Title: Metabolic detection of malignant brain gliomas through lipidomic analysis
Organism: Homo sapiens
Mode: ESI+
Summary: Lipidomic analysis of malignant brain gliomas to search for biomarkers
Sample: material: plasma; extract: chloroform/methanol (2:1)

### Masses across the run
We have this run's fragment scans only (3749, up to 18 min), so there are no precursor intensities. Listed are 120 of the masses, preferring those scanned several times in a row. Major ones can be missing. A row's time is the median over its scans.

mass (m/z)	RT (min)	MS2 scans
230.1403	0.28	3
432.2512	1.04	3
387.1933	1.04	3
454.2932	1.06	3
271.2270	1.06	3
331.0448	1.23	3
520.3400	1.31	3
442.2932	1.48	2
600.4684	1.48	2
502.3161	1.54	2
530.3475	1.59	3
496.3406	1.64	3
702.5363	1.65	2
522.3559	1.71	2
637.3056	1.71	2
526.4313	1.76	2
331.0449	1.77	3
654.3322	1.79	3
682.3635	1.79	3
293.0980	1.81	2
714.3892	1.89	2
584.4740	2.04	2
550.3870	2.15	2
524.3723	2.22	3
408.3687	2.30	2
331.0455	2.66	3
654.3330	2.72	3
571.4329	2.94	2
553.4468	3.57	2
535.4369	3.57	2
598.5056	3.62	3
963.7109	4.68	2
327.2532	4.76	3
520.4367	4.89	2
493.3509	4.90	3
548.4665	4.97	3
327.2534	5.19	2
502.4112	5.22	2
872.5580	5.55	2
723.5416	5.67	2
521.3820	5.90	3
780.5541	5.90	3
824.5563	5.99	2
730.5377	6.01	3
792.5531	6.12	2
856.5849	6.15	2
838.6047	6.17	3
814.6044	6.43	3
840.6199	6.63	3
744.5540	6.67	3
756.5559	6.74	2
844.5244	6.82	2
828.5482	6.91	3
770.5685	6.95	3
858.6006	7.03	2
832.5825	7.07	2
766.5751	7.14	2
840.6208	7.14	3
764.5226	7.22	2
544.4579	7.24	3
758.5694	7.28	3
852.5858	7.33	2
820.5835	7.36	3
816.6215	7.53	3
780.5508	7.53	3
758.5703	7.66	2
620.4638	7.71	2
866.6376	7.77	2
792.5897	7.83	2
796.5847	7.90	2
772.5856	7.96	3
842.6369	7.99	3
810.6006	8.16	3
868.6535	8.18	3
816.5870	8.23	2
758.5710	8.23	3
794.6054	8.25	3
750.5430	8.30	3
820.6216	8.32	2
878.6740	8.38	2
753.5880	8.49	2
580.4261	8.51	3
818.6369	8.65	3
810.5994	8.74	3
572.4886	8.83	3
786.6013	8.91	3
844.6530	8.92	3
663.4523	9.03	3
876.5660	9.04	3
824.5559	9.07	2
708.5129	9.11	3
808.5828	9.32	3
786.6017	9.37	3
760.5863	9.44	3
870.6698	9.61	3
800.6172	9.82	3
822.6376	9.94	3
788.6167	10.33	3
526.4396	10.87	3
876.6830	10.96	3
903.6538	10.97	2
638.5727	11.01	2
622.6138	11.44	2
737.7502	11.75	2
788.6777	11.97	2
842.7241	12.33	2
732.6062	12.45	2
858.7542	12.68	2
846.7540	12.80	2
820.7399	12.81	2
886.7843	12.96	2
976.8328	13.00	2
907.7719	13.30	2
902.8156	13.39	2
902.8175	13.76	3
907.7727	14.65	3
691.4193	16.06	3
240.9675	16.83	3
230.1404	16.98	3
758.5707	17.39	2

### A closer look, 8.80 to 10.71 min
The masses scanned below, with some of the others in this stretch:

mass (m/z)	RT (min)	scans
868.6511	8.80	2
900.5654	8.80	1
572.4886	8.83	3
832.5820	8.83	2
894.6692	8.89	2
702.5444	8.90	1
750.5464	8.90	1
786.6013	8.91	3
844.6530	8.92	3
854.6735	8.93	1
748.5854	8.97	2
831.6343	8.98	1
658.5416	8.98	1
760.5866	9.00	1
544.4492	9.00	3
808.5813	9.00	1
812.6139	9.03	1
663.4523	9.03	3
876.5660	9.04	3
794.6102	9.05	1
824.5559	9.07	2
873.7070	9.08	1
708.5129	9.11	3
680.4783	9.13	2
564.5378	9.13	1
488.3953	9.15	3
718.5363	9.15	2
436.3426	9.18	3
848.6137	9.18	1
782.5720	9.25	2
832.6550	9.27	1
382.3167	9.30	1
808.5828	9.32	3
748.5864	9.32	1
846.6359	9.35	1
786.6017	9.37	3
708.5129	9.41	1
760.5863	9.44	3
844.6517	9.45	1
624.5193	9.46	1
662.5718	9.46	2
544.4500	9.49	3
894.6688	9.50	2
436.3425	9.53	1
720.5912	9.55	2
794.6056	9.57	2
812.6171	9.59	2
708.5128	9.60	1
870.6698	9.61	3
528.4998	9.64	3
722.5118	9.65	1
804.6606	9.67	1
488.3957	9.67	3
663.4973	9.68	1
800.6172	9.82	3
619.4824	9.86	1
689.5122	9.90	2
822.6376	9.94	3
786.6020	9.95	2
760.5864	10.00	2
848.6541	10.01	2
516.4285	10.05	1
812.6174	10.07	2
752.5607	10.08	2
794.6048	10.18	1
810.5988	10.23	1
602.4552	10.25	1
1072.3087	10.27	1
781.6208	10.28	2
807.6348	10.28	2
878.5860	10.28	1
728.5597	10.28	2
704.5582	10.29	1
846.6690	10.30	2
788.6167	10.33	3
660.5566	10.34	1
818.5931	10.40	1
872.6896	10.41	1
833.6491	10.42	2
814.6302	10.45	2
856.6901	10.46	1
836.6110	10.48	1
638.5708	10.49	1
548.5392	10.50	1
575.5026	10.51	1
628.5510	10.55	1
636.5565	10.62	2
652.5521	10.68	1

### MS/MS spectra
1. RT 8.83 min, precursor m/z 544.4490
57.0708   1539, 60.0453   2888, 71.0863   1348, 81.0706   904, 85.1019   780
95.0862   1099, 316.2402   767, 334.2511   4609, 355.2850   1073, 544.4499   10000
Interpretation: Ranked ion formulas (unconfirmed): C31H63NO4P+, score 0.80; C33H58N3O3+, score 0.15. Top candidate: [M+H]+ of C31H62NO4P. Under C31H63NO4P+: peaks explained: 334.2511 C17H37NO3P+, 95.0862 C7H11+, 85.1019 C6H13+, 81.0706 C6H9+, 71.0863 C5H11+, 60.0453 C2H6NO+, 57.0708 C4H9+.

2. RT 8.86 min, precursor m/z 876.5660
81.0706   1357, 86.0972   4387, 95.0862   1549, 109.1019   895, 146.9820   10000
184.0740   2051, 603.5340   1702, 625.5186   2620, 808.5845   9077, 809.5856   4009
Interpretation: Small ions: 109.1019 C8H13+, 95.0862 C7H11+, 86.0972 C5H12N+, 81.0706 C6H9+.

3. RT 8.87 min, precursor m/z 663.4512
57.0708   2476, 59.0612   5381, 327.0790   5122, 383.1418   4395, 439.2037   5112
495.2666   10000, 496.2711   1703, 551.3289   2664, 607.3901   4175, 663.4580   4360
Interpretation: Likely Tris(2,4-di-tert-butylphenyl)phosphate, CC(C)(C)c1ccc(OP(=O)(Oc2ccc(C(C)(C)C)cc2C(C)(C)C)Oc2ccc(C(C)(C)C)cc2C(C)(C)C)c(C(C)(C)C)c1 or a close isomer (C42H63O4P, [M+H]+). Class: Organic phosphoric acids and derivatives.
Peak assignments:
- 663.4580 = precursor
- 551.3289 = C34H48O4P+
- 495.2666 = C30H40O4P+
- 439.2037 = C26H32O4P+
- 383.1418 = C22H24O4P+
- 327.0790 = C18H16O4P+
- 57.0708 = C4H9+
Structure candidates for C42H63O4P [M+H]+, most likely first:
- Tris(2,4-di-tert-butylphenyl)phosphate, CC(C)(C)c1ccc(OP(=O)(Oc2ccc(C(C)(C)C)cc2C(C)(C)C)Oc2ccc(C(C)(C)C)cc2C(C)(C)C)c(C(C)(C)C)c1 (36%)
- tris(3,5-ditert-butylphenyl) phosphate, CC(C)(C)c1cc(OP(=O)(Oc2cc(C(C)(C)C)cc(C(C)(C)C)c2)Oc2cc(C(C)(C)C)cc(C(C)(C)C)c2)cc(C(C)(C)C)c1 (5%)
- tris[2-(2,4,4-trimethylpentan-2-yl)phenyl] phosphate, CC(C)(C)CC(C)(C)c1ccccc1OP(=O)(Oc1ccccc1C(C)(C)CC(C)(C)C)Oc1ccccc1C(C)(C)CC(C)(C)C (5%)
- something else (54%)

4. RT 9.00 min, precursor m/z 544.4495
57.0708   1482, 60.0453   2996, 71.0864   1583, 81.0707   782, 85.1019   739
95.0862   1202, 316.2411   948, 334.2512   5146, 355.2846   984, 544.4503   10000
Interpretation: Ranked ion formulas (unconfirmed): C31H63NO4P+, score 0.78. Top candidate: [M+H]+ of C31H62NO4P. Under C31H63NO4P+: peaks explained: 334.2512 C17H37NO3P+, 95.0862 C7H11+, 85.1019 C6H13+, 81.0707 C6H9+, 71.0864 C5H11+, 60.0453 C2H6NO+, 57.0708 C4H9+.

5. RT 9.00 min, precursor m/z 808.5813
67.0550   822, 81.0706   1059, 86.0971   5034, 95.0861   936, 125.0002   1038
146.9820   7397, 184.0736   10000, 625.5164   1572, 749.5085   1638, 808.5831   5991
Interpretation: Tentative composition C44H84NNaO8P+.
Peak assignments:
- 808.5831 = precursor
- 146.9820 = C2H5NaO4P+
- 95.0861 = C7H11+
- 86.0971 = C5H12N+
- 81.0706 = C6H9+
- 67.0550 = C5H7+

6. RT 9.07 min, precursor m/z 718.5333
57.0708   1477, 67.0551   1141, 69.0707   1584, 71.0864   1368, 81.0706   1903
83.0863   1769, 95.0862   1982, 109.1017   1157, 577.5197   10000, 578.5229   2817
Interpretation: Small ions: 109.1017 C8H13+, 95.0862 C7H11+, 83.0863 C6H11+, 81.0706 C6H9+, 71.0864 C5H11+, 69.0707 C5H9+, 67.0551 C5H7+, 57.0708 C4H9+.

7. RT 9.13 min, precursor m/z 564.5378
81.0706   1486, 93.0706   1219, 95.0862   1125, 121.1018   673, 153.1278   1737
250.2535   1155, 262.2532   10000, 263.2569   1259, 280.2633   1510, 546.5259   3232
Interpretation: A weak lead: Cer 36:2;O2, C36H69NO3, [M+H]+.
Peak assignments:
- 546.5259 = C36H68NO2+
- 280.2633 = C18H34NO+
- 262.2532 = C18H32N+
- 250.2535 = C17H32N+
- 153.1278 = C10H17O+
- 121.1018 = C9H13+
- 95.0862 = C7H11+
- 93.0706 = C7H9+
- 81.0706 = C6H9+

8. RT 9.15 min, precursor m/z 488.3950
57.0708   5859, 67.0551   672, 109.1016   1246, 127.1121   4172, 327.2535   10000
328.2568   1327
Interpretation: Tentative composition C27H54NO6+.
Peak assignments:
- 327.2535 = C19H35O4+
- 127.1121 = C8H15O+
- 109.1016 = C8H13+
- 67.0551 = C5H7+
- 57.0708 = C4H9+

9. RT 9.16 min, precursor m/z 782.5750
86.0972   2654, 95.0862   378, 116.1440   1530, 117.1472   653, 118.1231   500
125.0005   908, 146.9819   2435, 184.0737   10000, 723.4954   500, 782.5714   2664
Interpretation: Tentative composition C44H81NO8P+. Class: Glycerophospholipids.
Peak assignments:
- 782.5714 = precursor
- 723.4954 = C41H72O8P+
- 184.0737 = C5H15NO4P+
- 125.0005 = C2H6O4P+
- 118.1231 = C6H16NO+
- 116.1440 = C7H18N+
- 86.0972 = C5H12N+

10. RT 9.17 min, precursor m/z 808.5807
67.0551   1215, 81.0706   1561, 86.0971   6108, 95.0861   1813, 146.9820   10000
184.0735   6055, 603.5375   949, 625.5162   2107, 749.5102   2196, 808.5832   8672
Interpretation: Tentative composition C44H84NNaO8P+. Class: Glycerophospholipids.
Peak assignments:
- 808.5832 = precursor
- 749.5102 = C41H75NaO8P+
- 146.9820 = C2H5NaO4P+
- 95.0861 = C7H11+
- 86.0971 = C5H12N+
- 81.0706 = C6H9+
- 67.0551 = C5H7+

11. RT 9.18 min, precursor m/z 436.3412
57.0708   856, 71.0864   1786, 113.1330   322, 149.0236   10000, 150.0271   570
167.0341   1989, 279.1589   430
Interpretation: Likely formula C26H42O4 ([M+NH4]+, ion C26H46NO4+). Class: Benzene and substituted derivatives.
Peak assignments:
- 279.1589 = C16H23O4+
- 167.0341 = C8H7O4+
- 149.0236 = C8H5O3+
- 71.0864 = C5H11+
- 57.0708 = C4H9+
Structure candidates for C26H42O4 [M+NH4]+, most likely first:
- Dinonyl phthalate, CCCCCCCCCOC(=O)c1ccccc1C(=O)OCCCCCCCCC (11%)
- Octyl decyl phthalate, CCCCCCCCCCOC(=O)c1ccccc1C(=O)OCCCCCCCC (5%)
- 1-O-heptyl 2-O-undecyl benzene-1,2-dicarboxylate, CCCCCCCCCCCOC(=O)c1ccccc1C(=O)OCCCCCCC (4%)
- bis(2-ethylheptyl) benzene-1,2-dicarboxylate, CCCCCC(CC)COC(=O)c1ccccc1C(=O)OCC(CC)CCCCC (3%)
- something else (77%)

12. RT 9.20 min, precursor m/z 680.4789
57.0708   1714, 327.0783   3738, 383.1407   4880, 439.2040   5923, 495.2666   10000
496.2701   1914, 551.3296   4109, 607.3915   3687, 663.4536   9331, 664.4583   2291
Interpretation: Likely Tris(2,4-di-tert-butylphenyl)phosphate, CC(C)(C)c1ccc(OP(=O)(Oc2ccc(C(C)(C)C)cc2C(C)(C)C)Oc2ccc(C(C)(C)C)cc2C(C)(C)C)c(C(C)(C)C)c1 (C42H63O4P, [M+NH4]+). Class: Organic phosphoric acids and derivatives.
Peak assignments:
- 663.4536 = C42H64O4P+
- 607.3915 = C38H56O4P+
- 551.3296 = C34H48O4P+
- 495.2666 = C30H40O4P+
- 439.2040 = C26H32O4P+
- 383.1407 = C22H24O4P+
- 327.0783 = C18H16O4P+
- 57.0708 = C4H9+
Structure candidates for C42H63O4P [M+NH4]+, most likely first:
- Tris(2,4-di-tert-butylphenyl)phosphate, CC(C)(C)c1ccc(OP(=O)(Oc2ccc(C(C)(C)C)cc2C(C)(C)C)Oc2ccc(C(C)(C)C)cc2C(C)(C)C)c(C(C)(C)C)c1 (86%)
- something else (14%)

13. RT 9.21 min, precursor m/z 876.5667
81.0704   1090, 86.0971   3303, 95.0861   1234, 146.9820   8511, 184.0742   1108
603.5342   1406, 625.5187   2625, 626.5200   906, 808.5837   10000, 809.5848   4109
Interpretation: Small ions: 95.0861 C7H11+, 86.0971 C5H12N+, 81.0704 C6H9+.

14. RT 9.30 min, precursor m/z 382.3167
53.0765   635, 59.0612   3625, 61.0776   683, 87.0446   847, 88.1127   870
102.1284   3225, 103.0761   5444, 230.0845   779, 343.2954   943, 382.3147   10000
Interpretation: Small ions: 103.0761 C5H11O2+, 102.1284 C6H16N+, 88.1127 C5H14N+, 87.0446 C4H7O2+, 59.0612 C2H7N2+.

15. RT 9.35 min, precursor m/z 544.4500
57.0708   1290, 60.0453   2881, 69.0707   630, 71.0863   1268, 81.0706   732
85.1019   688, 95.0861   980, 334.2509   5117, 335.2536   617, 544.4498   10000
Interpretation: Small ions: 95.0861 C7H11+, 85.1019 C6H13+, 81.0706 C6H9+, 71.0863 C5H11+, 69.0707 C5H9+, 60.0453 C2H6NO+, 57.0708 C4H9+. Ranked ion formulas (unconfirmed): C31H63NO4P+, score 0.23.

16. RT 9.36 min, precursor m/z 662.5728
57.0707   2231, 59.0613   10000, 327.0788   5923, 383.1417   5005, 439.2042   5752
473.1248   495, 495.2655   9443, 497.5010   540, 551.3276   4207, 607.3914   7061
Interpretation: Tentative composition C41H76NO5+. Much of the strong signal is not assigned to this ion.

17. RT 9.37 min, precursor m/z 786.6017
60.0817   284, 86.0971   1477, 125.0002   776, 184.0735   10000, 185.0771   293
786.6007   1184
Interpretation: Lipid: PC 36:2 (C44H84NO8P, [M+H]+). Only the total of carbons and double bonds is known.
Peak assignments:
- 786.6007 = precursor
- 184.0735 = C5H15NO4P+
- 125.0002 = C2H6O4P+
- 86.0971 = C5H12N+

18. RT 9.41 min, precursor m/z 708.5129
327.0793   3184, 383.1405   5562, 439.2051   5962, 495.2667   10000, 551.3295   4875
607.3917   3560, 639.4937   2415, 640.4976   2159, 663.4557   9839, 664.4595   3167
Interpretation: Mass differences fit C2H7N to 663.4557.

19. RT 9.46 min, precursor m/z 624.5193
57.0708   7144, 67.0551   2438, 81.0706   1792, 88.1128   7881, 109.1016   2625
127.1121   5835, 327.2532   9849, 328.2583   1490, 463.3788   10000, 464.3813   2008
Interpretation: The ion is C37H70NO6+. Class: Glycerolipids.
Peak assignments:
- 463.3788 = C29H51O4+
- 327.2532 = C19H35O4+
- 127.1121 = C8H15O+
- 109.1016 = C8H13+
- 81.0706 = C6H9+
- 67.0551 = C5H7+
- 57.0708 = C4H9+

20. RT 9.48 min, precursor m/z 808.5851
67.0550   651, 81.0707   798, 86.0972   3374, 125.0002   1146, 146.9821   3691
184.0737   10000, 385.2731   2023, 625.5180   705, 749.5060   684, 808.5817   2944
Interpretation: Appears at about the same time as scan 17, and together they fit one molecule, C44H84NO8P, as [M+H]+ there and [M+Na]+ here. So this ion is probably C44H84NNaO8P+.
Peak assignments:
- 808.5817 = precursor
- 146.9821 = C2H5NaO4P+
- 86.0972 = C5H12N+
- 81.0707 = C6H9+
- 67.0550 = C5H7+

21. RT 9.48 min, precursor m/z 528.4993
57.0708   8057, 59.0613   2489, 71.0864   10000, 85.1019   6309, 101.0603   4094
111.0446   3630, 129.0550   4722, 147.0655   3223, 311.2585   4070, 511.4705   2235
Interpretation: Likely formula C32H62O4 ([M+NH4]+, ion C32H66NO4+). Class: Fatty Acyls.
Peak assignments:
- 147.0655 = C6H11O4+
- 129.0550 = C6H9O3+
- 111.0446 = C6H7O2+
- 101.0603 = C5H9O2+
- 85.1019 = C6H13+
- 71.0864 = C5H11+
- 57.0708 = C4H9+
Structure candidates for C32H62O4 [M+NH4]+, most likely first:
- bis(11-methyldodecyl) hexanedioate, CC(C)CCCCCCCCCCOC(=O)CCCCC(=O)OCCCCCCCCCCC(C)C (16%)
- ditridecyl hexanedioate, CCCCCCCCCCCCCOC(=O)CCCCC(=O)OCCCCCCCCCCCCC (12%)
- something else (72%)

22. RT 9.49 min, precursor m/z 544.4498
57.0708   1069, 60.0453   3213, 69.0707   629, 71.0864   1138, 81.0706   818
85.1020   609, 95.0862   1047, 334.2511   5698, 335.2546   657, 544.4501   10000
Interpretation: Ranked ion formulas (unconfirmed): C31H63NO4P+, score 0.78. Top candidate: [M+H]+ of C31H62NO4P. Under C31H63NO4P+: assigned product ions: 334.2511 C17H37NO3P+, 95.0862 C7H11+, 85.1020 C6H13+, 81.0706 C6H9+, 71.0864 C5H11+, 69.0707 C5H9+, 60.0453 C2H6NO+, 57.0708 C4H9+.

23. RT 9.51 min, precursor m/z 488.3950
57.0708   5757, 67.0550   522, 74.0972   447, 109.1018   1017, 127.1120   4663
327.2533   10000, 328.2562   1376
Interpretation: Tentative composition C27H54NO6+.
Peak assignments:
- 327.2533 = C19H35O4+
- 127.1120 = C8H15O+
- 109.1018 = C8H13+
- 67.0550 = C5H7+
- 57.0708 = C4H9+

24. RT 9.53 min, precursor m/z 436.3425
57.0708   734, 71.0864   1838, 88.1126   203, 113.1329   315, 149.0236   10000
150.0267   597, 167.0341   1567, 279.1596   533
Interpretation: Likely formula C26H42O4 ([M+NH4]+, ion C26H46NO4+). Class: Benzene and substituted derivatives.
Peak assignments:
- 279.1596 = C16H23O4+
- 167.0341 = C8H7O4+
- 149.0236 = C8H5O3+
- 71.0864 = C5H11+
- 57.0708 = C4H9+
Structure candidates for C26H42O4 [M+NH4]+, most likely first:
- Dinonyl phthalate, CCCCCCCCCOC(=O)c1ccccc1C(=O)OCCCCCCCCC (11%)
- Octyl decyl phthalate, CCCCCCCCCCOC(=O)c1ccccc1C(=O)OCCCCCCCC (5%)
- 1-O-heptyl 2-O-undecyl benzene-1,2-dicarboxylate, CCCCCCCCCCCOC(=O)c1ccccc1C(=O)OCCCCCCC (4%)
- bis(2-ethylheptyl) benzene-1,2-dicarboxylate, CCCCCC(CC)COC(=O)c1ccccc1C(=O)OCC(CC)CCCCC (3%)
- something else (77%)

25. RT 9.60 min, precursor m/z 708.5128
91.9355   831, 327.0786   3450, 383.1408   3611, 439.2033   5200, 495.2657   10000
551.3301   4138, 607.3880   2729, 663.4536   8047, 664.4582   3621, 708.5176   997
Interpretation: Not annotated.

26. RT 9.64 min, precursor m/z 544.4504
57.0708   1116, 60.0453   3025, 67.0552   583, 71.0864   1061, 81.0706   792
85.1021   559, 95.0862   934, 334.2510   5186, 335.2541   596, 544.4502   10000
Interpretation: Ranked ion formulas (unconfirmed): C31H63NO4P+, score 0.75. Top candidate: [M+H]+ of C31H62NO4P. Under C31H63NO4P+: assigned product ions: 334.2510 C17H37NO3P+, 95.0862 C7H11+, 85.1021 C6H13+, 81.0706 C6H9+, 71.0864 C5H11+, 67.0552 C5H7+, 60.0453 C2H6NO+, 57.0708 C4H9+.

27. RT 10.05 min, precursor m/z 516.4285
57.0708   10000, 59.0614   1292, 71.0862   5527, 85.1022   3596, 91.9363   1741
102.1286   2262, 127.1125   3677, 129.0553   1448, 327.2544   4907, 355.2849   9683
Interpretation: Tentative composition C29H58NO6+. This scan alone may not settle the call.
Peak assignments:
- 355.2849 = C21H39O4+
- 327.2544 = C19H35O4+
- 129.0553 = C6H9O3+
- 127.1125 = C8H15O+
- 85.1022 = C6H13+
- 71.0862 = C5H11+
- 57.0708 = C4H9+

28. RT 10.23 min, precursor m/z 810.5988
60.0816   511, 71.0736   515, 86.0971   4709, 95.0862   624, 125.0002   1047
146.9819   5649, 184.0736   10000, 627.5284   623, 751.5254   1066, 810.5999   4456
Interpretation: The ion is C46H85NO8P+.
Peak assignments:
- 810.5999 = precursor
- 184.0736 = C5H15NO4P+
- 125.0002 = C2H6O4P+
- 95.0862 = C7H11+
- 86.0971 = C5H12N+
- 60.0816 = C3H10N+

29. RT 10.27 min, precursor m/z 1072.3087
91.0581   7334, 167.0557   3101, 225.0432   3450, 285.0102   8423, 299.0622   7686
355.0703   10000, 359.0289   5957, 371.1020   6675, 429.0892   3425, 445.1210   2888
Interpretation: Reads as siloxane background ion.

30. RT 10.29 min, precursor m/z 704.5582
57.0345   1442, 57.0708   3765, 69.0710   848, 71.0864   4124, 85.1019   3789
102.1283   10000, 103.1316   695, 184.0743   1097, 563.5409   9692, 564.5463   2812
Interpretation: The ion is C39H79NO7P+. Class: Glycerophospholipids.
Peak assignments:
- 563.5409 = C37H71O3+
- 184.0743 = C5H15NO4P+
- 102.1283 = C6H16N+
- 85.1019 = C6H13+
- 71.0864 = C5H11+
- 69.0710 = C5H9+
- 57.0708 = C4H9+
- 57.0345 = C3H5O+

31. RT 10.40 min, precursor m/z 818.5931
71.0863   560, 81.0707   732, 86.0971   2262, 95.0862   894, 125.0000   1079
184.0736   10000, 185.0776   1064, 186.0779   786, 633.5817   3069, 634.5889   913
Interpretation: Lipid: PS 38:1 (C44H84NO10P, [M+H]+).
Peak assignments:
- 633.5817 = C41H77O4+
- 95.0862 = C7H11+
- 81.0707 = C6H9+
- 71.0863 = C5H11+

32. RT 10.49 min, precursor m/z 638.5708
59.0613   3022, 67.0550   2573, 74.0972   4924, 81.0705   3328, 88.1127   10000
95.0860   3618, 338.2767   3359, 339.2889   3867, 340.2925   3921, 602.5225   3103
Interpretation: The ion is C39H76NO5+. Class: Glycerolipids.
Peak assignments:
- 95.0860 = C7H11+
- 81.0705 = C6H9+
- 67.0550 = C5H7+

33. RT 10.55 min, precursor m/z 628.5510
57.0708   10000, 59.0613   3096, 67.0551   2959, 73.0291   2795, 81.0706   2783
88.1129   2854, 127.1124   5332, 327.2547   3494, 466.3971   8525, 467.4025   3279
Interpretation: The ion is C37H74NO6+. Class: Glycerolipids.
Peak assignments:
- 327.2547 = C19H35O4+
- 127.1124 = C8H15O+
- 81.0706 = C6H9+
- 73.0291 = C3H5O2+
- 67.0551 = C5H7+
- 57.0708 = C4H9+

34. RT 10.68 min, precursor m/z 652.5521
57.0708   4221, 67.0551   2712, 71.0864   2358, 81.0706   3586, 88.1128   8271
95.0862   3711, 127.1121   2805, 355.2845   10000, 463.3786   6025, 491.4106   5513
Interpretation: The ion is C39H74NO6+. Class: Glycerolipids.
Peak assignments:
- 491.4106 = C31H55O4+
- 463.3786 = C29H51O4+
- 355.2845 = C21H39O4+
- 127.1121 = C8H15O+
- 95.0862 = C7H11+
- 81.0706 = C6H9+
- 71.0864 = C5H11+
- 67.0551 = C5H7+
- 57.0708 = C4H9+

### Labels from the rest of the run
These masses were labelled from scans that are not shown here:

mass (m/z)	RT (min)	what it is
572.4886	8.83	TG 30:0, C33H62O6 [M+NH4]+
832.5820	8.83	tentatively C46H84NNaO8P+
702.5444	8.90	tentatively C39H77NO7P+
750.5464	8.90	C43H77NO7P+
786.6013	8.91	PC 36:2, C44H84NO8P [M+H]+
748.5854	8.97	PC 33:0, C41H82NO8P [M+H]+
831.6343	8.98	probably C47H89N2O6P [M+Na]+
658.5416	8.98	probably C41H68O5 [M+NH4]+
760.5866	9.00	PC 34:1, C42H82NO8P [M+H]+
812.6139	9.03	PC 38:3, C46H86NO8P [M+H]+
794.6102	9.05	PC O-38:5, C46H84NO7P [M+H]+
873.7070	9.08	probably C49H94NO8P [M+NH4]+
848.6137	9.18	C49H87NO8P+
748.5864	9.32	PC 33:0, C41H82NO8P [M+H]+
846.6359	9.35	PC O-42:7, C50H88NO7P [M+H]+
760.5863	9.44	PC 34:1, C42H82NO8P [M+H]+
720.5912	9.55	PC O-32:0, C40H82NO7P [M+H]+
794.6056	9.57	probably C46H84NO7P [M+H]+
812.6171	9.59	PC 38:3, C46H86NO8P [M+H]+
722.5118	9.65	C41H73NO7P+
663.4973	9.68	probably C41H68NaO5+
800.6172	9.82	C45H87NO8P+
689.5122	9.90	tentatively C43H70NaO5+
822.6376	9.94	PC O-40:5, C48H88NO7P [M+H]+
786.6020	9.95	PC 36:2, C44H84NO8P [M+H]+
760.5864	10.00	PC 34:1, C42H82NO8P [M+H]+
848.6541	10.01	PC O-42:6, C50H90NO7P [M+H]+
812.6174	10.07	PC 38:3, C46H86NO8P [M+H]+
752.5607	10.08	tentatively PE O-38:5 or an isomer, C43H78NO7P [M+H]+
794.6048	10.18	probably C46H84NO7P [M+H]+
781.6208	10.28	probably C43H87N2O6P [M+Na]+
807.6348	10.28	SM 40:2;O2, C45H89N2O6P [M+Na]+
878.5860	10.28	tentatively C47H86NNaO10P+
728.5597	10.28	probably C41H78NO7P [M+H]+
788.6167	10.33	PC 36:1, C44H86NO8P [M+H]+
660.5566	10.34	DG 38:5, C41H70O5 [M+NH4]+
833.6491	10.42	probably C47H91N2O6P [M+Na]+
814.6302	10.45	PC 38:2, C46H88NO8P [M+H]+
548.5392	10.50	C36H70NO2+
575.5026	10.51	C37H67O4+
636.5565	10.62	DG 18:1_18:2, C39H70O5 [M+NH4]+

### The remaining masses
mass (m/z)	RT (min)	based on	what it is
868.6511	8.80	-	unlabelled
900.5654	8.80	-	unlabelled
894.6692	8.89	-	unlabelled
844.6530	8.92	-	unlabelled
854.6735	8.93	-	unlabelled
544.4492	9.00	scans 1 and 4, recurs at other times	unlabelled (perhaps background, or a peak's tail)
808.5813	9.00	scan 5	tentatively C44H84NNaO8P+
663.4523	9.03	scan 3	likely Tris(2,4-di-tert-butylphenyl)phosphate or an isomer, C42H63O4P [M+H]+, usually a lab contaminant
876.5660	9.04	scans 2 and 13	unlabelled
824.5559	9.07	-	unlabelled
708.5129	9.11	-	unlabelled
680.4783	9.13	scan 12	likely Tris(2,4-di-tert-butylphenyl)phosphate, C42H63O4P [M+NH4]+, usually a lab contaminant
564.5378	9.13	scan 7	tentatively Cer 36:2;O2, C36H69NO3 [M+H]+
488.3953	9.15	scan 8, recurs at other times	tentatively C27H54NO6+ (perhaps background, or a peak's tail)
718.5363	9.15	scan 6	unlabelled
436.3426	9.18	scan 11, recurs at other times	probably C26H42O4 [M+NH4]+ (perhaps background, or a peak's tail)
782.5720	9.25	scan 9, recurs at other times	tentatively C44H81NO8P+ (perhaps background, or a peak's tail)
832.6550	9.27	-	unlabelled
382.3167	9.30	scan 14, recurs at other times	unlabelled (perhaps background, or a peak's tail)
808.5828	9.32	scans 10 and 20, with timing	probably [M+Na]+ of the molecule that gives 786.6017 (PC 36:2)
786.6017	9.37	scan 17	PC 36:2, C44H84NO8P [M+H]+
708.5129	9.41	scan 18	unlabelled
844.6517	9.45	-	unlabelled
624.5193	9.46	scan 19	C37H70NO6+
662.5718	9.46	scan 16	tentatively C41H76NO5+ (the spectrum may be mixed)
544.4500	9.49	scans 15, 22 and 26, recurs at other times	unlabelled (perhaps background, or a peak's tail)
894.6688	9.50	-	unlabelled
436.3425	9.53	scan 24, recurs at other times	probably C26H42O4 [M+NH4]+ (perhaps background, or a peak's tail)
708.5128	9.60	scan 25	unlabelled
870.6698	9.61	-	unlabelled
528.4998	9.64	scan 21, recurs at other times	probably C32H62O4 [M+NH4]+ (perhaps background, or a peak's tail)
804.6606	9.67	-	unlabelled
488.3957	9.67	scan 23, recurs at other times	tentatively C27H54NO6+ (perhaps background, or a peak's tail)
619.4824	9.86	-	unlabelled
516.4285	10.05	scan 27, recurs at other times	tentatively C29H58NO6+ (perhaps background, or a peak's tail)
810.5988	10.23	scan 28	C46H85NO8P+
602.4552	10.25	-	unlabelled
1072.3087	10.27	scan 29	probably a siloxane background ion
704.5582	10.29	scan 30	C39H79NO7P+
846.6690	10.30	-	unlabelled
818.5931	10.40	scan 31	PS 38:1, C44H84NO10P [M+H]+
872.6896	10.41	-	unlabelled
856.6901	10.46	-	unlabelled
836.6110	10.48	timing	probably [M+Na]+ of the molecule that gives 814.6302 (PC 38:2)
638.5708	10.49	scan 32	C39H76NO5+
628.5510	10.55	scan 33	C37H74NO6+
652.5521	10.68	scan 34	C39H74NO6+

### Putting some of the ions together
- At 9.37 min, 2 masses probably come from one molecule, PC 36:2 (C44H84NO8P): 786.6017 [M+H]+ and 808.5828 [M+Na]+.
- At 10.45 min, 2 masses probably come from one molecule, PC 38:2 (C46H88NO8P): 814.6302 [M+H]+ and 836.6110 [M+Na]+.